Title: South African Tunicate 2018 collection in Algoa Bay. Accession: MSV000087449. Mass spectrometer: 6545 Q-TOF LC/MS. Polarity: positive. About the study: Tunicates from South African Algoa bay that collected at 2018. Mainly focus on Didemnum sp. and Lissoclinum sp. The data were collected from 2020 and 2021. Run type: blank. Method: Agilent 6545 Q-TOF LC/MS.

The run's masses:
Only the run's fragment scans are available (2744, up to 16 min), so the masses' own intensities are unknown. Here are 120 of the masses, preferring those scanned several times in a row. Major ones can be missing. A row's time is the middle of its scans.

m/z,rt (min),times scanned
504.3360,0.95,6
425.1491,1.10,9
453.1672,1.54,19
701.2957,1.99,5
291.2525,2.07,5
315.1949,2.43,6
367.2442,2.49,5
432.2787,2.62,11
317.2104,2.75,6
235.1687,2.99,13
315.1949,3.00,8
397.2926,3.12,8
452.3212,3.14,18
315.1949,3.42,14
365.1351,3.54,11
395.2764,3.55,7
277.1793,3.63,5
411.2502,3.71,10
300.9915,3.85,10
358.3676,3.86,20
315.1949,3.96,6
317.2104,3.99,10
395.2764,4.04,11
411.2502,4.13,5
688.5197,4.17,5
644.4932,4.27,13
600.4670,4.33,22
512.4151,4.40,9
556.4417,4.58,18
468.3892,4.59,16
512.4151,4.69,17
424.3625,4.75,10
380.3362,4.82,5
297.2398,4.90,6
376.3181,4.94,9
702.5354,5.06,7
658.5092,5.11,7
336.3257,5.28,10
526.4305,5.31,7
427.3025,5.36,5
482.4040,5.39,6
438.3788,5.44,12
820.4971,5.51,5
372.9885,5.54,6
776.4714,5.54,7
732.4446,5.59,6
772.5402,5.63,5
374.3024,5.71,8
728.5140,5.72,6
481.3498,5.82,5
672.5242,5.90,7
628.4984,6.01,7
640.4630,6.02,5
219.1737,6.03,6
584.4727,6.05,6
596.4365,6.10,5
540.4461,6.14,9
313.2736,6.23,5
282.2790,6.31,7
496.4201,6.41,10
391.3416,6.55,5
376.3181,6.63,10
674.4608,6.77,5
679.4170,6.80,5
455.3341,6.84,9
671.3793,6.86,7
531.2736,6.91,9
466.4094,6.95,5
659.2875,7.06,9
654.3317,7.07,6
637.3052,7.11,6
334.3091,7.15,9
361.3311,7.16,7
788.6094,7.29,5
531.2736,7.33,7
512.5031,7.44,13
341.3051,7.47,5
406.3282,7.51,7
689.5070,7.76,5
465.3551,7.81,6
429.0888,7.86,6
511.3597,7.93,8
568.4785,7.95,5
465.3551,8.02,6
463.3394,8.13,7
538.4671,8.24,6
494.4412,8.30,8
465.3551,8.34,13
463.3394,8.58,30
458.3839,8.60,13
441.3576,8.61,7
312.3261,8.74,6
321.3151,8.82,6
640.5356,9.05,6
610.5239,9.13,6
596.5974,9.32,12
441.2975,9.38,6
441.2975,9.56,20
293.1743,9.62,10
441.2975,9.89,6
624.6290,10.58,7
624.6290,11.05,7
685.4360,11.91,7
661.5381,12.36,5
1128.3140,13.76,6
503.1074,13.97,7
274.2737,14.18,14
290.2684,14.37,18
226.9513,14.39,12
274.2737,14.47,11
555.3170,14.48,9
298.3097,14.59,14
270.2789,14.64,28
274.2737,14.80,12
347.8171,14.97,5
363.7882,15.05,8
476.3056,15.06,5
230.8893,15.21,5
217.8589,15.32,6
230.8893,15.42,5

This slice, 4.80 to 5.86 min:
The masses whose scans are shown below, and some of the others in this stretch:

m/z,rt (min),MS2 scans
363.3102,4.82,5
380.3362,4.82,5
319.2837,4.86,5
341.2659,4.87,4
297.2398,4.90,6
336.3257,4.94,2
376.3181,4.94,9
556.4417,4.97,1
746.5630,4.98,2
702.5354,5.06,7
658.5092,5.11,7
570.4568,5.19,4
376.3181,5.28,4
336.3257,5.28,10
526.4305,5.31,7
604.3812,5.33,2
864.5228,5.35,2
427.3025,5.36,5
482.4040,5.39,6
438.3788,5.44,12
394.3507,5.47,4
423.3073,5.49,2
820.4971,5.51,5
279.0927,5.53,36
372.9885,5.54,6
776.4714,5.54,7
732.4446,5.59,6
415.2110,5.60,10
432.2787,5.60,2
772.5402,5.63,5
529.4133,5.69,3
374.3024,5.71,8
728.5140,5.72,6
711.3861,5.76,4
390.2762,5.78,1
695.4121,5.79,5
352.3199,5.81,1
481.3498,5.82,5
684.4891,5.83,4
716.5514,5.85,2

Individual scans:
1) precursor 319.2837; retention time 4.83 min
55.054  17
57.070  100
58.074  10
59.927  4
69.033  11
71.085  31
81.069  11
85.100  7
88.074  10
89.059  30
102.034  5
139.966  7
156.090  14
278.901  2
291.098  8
Tentative: Triethylene Glycol Monododecyl Ether (C18H38O4, [M+H]+), CCCCCCCCCCCCOCCOCCOCCO, or a close isomer. Chain isomers are possible.
Annotated peaks: 55.054 C4H7+; 57.070 C4H9+; 71.085 C5H11+

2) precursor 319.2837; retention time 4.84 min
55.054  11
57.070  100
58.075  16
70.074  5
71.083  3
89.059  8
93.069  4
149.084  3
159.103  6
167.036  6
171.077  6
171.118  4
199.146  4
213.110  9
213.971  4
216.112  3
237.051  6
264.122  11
Ion C18H39O4+, likely [M+H]+ of C18H38O4; structure open.
Annotated peaks: 55.054 C4H7+; 57.070 C4H9+

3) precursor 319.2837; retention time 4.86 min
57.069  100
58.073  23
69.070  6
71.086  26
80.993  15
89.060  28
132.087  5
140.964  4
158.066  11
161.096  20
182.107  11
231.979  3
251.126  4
Ion C18H39O4+, likely [M+H]+ of C18H38O4; structure open.
Annotated peaks: 57.069 C4H9+; 69.070 C5H9+; 71.086 C5H11+
Chance of each structure for C18H38O4 [M+H]+: Triethylene Glycol Monododecyl Ether, CCCCCCCCCCCCOCCOCCOCCO, p=0.43; none of these, p=0.57

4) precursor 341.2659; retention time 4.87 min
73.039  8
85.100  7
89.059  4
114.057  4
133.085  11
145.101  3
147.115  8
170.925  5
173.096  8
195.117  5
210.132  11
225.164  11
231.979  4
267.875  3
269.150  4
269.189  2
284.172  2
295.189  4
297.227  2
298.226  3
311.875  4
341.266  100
Comes out with scan 1, and together they fit one molecule, C18H38O4, as [M+H]+ there and [M+Na]+ here. So this ion is probably C18H38NaO4+.

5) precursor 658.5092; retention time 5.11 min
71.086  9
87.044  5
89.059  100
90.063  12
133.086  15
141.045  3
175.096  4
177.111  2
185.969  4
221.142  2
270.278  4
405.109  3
Ion C33H72NO11+, likely [M+NH4]+ of C33H68O11; structure open.
Annotated peaks: 71.086 C5H11+; 87.044 C4H7O2+; 89.059 C4H9O2+; 133.086 C6H13O3+
Chance of each structure for C33H68O11 [M+NH4]+: C13-Alcohol-10-ethoxylate, CCCCCCCCCCCCCOCCOCCOCCOCCOCCOCCOCCOCCOCCOCCO, p=0.45; CC(C)CCCCCCCCCCOCCOCCOCCOCCOCCOCCOCCOCCOCCOCCO, p=0.07; none of these, p=0.48

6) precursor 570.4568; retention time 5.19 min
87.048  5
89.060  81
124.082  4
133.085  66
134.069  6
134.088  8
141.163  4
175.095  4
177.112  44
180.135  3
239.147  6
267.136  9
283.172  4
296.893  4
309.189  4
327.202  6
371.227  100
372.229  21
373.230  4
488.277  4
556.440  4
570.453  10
Ion C29H64NO9+, likely [M+NH4]+ of C29H60O9; structure open. Class: Organooxygen compounds.
Annotated peaks: 89.060 C4H9O2+; 133.085 C6H13O3+; 177.112 C8H17O4+; 327.202 C14H31O8+; 371.227 C16H35O9+; 570.453 C29H64NO9+ precursor
Chance of each structure for C29H60O9 [M+NH4]+: CCCCCCCCCCCC(C)OCCOCCOCCOCCOCCOCCOCCOCCO, p=0.26; CCCCCCCCCCCCCOCCOCCOCCOCCOCCOCCOCCOCCO, p=0.14; CCCCCCCCCCC(CC)OCCOCCOCCOCCOCCOCCOCCOCCO (in silico), p=0.04; CCCCCCC(CCCCCC)OCCOCCOCCOCCOCCOCCOCCOCCO (in silico), p=0.03; none of these, p=0.53

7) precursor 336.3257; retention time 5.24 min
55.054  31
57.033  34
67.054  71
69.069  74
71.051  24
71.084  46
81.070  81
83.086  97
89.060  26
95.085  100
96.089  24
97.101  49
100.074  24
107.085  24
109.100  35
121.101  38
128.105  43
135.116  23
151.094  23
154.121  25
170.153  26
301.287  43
Ion formula C22H42NO+; adduct and structure open.
Annotated peaks: 55.054 C4H7+; 57.033 C3H5O+; 67.054 C5H7+; 69.069 C5H9+; 81.070 C6H9+; 83.086 C6H11+; 95.085 C7H11+; 97.101 C7H13+; 107.085 C8H11+; 121.101 C9H13+; 135.116 C10H15+; 301.287 C22H37+ (H2O + NH3 lost)

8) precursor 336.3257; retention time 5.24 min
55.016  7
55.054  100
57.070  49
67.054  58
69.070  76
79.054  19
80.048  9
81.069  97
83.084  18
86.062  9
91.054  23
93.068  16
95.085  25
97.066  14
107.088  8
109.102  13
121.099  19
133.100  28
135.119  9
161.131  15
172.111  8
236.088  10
Ion formula C22H42NO+; adduct and structure open.
Annotated peaks: 55.054 C4H7+; 57.070 C4H9+; 67.054 C5H7+; 69.070 C5H9+; 79.054 C6H7+; 81.069 C6H9+; 91.054 C7H7+; 95.085 C7H11+; 109.102 C8H13+

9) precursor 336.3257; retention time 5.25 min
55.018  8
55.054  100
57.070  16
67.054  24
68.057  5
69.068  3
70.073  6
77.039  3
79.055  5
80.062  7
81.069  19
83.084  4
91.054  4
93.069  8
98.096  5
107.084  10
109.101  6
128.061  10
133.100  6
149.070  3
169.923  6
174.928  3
Ion formula C22H42NO+; adduct and structure open.
Annotated peaks: 55.018 C3H3O+; 55.054 C4H7+; 57.070 C4H9+; 67.054 C5H7+; 79.055 C6H7+; 81.069 C6H9+; 91.054 C7H7+; 93.069 C7H9+; 98.096 C6H12N+; 109.101 C8H13+

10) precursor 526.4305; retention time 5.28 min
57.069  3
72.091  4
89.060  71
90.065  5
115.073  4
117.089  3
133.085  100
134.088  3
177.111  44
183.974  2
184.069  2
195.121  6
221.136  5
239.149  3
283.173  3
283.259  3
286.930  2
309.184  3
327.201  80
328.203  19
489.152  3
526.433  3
Ion C27H60NO8+, likely [M+NH4]+ of C27H56O8; structure open.
Annotated peaks: 327.201 C14H31O8+; 526.433 C27H60NO8+ precursor
Chance of each structure for C27H56O8 [M+NH4]+: CCCCCCCCCCCCCOCCOCCOCCOCCOCCOCCOCCO, p=0.19; CCCCCCCCCCCC(C)OCCOCCOCCOCCOCCOCCOCCO (in silico), p=0.10; none of these, p=0.71

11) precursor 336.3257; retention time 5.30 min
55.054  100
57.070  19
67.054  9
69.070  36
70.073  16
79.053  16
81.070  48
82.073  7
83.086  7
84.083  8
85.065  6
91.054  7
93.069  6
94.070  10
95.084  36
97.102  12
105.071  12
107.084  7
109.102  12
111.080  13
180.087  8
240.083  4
Ion formula C22H42NO+; adduct and structure open.
Annotated peaks: 55.054 C4H7+; 57.070 C4H9+; 67.054 C5H7+; 69.070 C5H9+; 81.070 C6H9+; 83.086 C6H11+; 85.065 C5H9O+; 91.054 C7H7+; 93.069 C7H9+; 97.102 C7H13+; 105.071 C8H9+; 109.102 C8H13+; 111.080 C7H11O+

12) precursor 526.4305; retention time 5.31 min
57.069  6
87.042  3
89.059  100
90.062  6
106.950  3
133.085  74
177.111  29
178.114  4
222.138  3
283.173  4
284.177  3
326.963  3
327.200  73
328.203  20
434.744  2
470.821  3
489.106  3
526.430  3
Ion C27H60NO8+, likely [M+NH4]+ of C27H56O8; structure open. Class: Organooxygen compounds.
Annotated peaks: 57.069 C4H9+; 327.200 C14H31O8+; 526.430 C27H60NO8+ precursor
Chance of each structure for C27H56O8 [M+NH4]+: CCCCCCCCCCCCCOCCOCCOCCOCCOCCOCCOCCO, p=0.19; CCCCCCCCCCCC(C)OCCOCCOCCOCCOCCOCCOCCO (in silico), p=0.10; none of these, p=0.71

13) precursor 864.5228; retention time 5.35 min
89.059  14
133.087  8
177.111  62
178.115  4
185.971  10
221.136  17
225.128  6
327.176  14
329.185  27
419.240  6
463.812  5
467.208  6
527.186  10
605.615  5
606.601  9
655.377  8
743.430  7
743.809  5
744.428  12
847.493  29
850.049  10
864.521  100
Losses from the precursor: NH3 to 847.493. By mass alone: 89.059 C4H9O2+. Often a marker: 89.059 (polyethylene glycol unit); isomers are possible.

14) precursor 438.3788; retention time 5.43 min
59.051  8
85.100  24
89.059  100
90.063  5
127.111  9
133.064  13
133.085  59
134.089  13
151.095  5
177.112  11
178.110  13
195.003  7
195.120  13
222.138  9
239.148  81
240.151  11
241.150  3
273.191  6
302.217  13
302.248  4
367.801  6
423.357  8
Ion C23H52NO6+, likely [M+NH4]+ of C23H48O6; structure open. Class: Organooxygen compounds.
Annotated peaks: 85.100 C6H13+; 127.111 C8H15O+; 133.064 C9H9O+; 239.148 C10H23O6+

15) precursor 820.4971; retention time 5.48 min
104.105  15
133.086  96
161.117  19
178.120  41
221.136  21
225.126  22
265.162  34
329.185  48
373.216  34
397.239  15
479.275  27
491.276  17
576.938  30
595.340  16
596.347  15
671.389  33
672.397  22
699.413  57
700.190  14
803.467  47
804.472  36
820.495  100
Losses from the precursor: NH3 to 803.467. By mass alone: 161.117 C8H17O3+.

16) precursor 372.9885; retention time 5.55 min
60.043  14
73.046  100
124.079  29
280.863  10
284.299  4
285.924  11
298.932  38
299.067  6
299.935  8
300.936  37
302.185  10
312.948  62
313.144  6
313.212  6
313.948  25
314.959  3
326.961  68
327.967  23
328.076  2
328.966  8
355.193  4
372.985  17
Reads as inorganic or metal-containing ion.

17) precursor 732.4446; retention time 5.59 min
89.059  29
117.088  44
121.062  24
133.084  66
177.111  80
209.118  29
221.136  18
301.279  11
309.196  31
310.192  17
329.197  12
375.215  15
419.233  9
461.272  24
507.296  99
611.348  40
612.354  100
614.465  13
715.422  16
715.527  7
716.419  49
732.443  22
By mass alone: 89.059 C4H9O2+. Often a marker: 89.059 (polyethylene glycol unit); isomers are possible.

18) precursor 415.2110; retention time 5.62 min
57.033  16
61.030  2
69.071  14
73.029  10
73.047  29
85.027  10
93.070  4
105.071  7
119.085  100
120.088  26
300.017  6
Ion formula C24H31O6+; adduct and structure open.
Annotated peaks: 57.033 C3H5O+; 73.029 C3H5O2+; 93.070 C7H9+; 119.085 C9H11+
Chance of each structure for C24H30O6 [M+H]+: Dimethyldibenzylidene sorbitol, Cc1ccc(C2OC3COC(c4ccc(C)c(C)c4)OC3C(C(O)CO)O2)cc1C, p=0.16; CCc1ccc(C2OC3COC(c4ccc(CC)cc4)OC3C(C(O)CO)O2)cc1, p=0.04; none of these, p=0.80

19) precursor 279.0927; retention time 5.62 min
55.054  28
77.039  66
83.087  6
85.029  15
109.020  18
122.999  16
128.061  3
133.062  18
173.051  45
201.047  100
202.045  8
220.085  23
Best structure, with high confidence: Triphenylphosphine oxide, O=P(c1ccccc1)(c1ccccc1)c1ccccc1 (C18H15OP, [M+H]+).
Annotated peaks: 122.999 C6H4OP+; 201.047 C12H10OP+ (*P(=O)(c1ccccc1)c1ccccc1)
Chance of each structure for C18H15OP [M+H]+: Triphenylphosphine oxide, O=P(c1ccccc1)(c1ccccc1)c1ccccc1, p=1.00; none of these, p=0.00

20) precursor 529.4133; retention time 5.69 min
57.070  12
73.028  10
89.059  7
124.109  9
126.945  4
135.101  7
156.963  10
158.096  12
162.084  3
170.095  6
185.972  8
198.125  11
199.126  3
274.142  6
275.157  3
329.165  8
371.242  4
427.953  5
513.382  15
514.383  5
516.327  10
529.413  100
By mass alone: 158.096 C11H12N+, 89.059 C4H9O2+, 73.028 C3H5O2+, 57.070 C4H9+. Often a marker: 89.059 (polyethylene glycol unit); isomers are possible.

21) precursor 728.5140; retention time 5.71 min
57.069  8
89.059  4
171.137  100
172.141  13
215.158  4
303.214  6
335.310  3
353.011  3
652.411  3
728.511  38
Ion C36H74NO13+, likely [M+NH4]+ of C36H70O13; structure open.
Annotated peaks: 57.069 C4H9+; 171.137 C10H19O2+; 728.511 C36H74NO13+ precursor
Chance of each structure for C36H70O13 [M+NH4]+: CCCCCCCC(=O)OCCOCCOCCOCCOCCOCCOCCOCCOCCOCCOC(=O)CCCCCCC, p=0.45; CCCCCCCC(=O)OCCOCCOCCOCCOCCOCCOCCOCCOCCOCCOC(=O)C(CC)CCCC, p=0.15; CCCCC(CC)C(=O)OCCOCCOCCOCCOCCOCCOCCOCCOCCOCCOC(=O)C(CC)CCCC, p=0.04; none of these, p=0.36

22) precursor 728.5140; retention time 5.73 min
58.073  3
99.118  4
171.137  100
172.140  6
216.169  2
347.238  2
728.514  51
Ion C36H74NO13+, likely [M+NH4]+ of C36H70O13; structure open.
Annotated peaks: 171.137 C10H19O2+; 728.514 C36H74NO13+ precursor
Chance of each structure for C36H70O13 [M+NH4]+: CCCCCCCC(=O)OCCOCCOCCOCCOCCOCCOCCOCCOCCOCCOC(=O)CCCCCCC, p=0.45; CCCCCCCC(=O)OCCOCCOCCOCCOCCOCCOCCOCCOCCOCCOC(=O)C(CC)CCCC, p=0.15; CCCCC(CC)C(=O)OCCOCCOCCOCCOCCOCCOCCOCCOCCOCCOC(=O)C(CC)CCCC, p=0.04; none of these, p=0.36

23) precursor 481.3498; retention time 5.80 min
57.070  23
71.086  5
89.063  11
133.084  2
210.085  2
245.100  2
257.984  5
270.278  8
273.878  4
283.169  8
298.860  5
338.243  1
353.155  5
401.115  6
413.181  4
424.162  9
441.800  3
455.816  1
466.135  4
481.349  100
By mass alone: 71.086 C5H11+, 57.070 C4H9+.

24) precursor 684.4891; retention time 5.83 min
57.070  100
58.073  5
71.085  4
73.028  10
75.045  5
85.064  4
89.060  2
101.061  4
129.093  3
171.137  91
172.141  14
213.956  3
Ion C34H70NO12+, likely [M+NH4]+ of C34H66O12; structure open.
Annotated peaks: 57.070 C4H9+; 71.085 C5H11+; 73.028 C3H5O2+; 75.045 C3H7O2+; 171.137 C10H19O2+
Chance of each structure for C34H66O12 [M+NH4]+: CCCCC(CC)C(=O)OCCOCCOCCOCCOCCOCCOCCOCCOCCOC(=O)C(CC)CCCC, p=0.43; CCCCCCCC(=O)OCCOCCOCCOCCOCCOCCOCCOCCOCCOC(=O)C(CC)CCCC, p=0.07; CCCCCCCC(=O)OCCOCCOCCOCCOCCOCCOCCOCCOCCOC(=O)CCCCCCC, p=0.04; none of these, p=0.46

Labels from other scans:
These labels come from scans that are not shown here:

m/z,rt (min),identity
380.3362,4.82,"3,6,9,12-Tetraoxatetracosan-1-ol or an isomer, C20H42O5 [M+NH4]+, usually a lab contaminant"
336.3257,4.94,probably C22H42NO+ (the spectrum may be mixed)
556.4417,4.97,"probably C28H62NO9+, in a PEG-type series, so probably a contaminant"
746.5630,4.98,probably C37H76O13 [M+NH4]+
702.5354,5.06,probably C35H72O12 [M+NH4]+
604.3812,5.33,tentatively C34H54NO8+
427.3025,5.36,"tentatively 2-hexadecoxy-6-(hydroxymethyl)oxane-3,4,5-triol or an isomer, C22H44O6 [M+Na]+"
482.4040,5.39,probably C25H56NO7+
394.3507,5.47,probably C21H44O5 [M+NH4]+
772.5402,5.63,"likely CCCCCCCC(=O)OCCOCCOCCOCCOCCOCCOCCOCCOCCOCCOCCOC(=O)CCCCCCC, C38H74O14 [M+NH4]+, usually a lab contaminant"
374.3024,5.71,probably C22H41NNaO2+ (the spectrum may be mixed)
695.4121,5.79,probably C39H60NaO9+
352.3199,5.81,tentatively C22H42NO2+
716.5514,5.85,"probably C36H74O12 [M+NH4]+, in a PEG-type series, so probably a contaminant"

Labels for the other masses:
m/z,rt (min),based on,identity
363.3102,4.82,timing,"probably [M+H]+ of the molecule that gives 380.3362 (3,6,9,12-Tetraoxatetracosan-1-ol or an isomer), usually a lab contaminant"
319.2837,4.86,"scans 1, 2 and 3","tentatively Triethylene Glycol Monododecyl Ether or an isomer, C18H38O4 [M+H]+, usually a lab contaminant"
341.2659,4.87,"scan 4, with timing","probably [M+Na]+ of the molecule that gives 319.2837 (tentatively Triethylene Glycol Monododecyl Ether or an isomer), usually a lab contaminant"
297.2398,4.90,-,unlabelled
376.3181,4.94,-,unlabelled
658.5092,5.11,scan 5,probably C33H68O11 [M+NH4]+
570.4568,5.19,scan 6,probably C29H60O9 [M+NH4]+
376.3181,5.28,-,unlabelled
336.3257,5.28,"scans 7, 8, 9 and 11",C22H42NO+
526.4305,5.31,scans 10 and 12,probably C27H56O8 [M+NH4]+
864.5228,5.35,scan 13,unlabelled
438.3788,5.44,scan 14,probably C23H48O6 [M+NH4]+
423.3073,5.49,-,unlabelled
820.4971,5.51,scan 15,unlabelled
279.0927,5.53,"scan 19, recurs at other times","Triphenylphosphine oxide, C18H15OP [M+H]+, usually a lab contaminant (perhaps background, or a peak's tail)"
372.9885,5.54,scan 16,probably an inorganic or metal-containing ion
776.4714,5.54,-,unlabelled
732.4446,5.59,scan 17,unlabelled
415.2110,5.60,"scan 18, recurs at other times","C24H31O6+ (perhaps background, or a peak's tail)"
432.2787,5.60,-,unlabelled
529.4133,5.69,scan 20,unlabelled
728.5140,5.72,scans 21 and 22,"probably C36H70O13 [M+NH4]+, in a PEG-type series, so probably a contaminant"
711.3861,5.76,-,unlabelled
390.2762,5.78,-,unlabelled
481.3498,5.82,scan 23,unlabelled
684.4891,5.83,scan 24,"probably C34H66O12 [M+NH4]+, in a PEG-type series, so probably a contaminant"

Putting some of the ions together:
- At 4.82 min, 2 masses probably come from one molecule, 3,6,9,12-Tetraoxatetracosan-1-ol or an isomer (C20H42O5), usually a lab contaminant: 380.3362 [M+NH4]+ and 363.3102 [M+H]+.
- At 4.86 min, 2 masses probably come from one molecule, tentatively Triethylene Glycol Monododecyl Ether or an isomer (C18H38O4), usually a lab contaminant: 319.2837 [M+H]+ and 341.2659 [M+Na]+.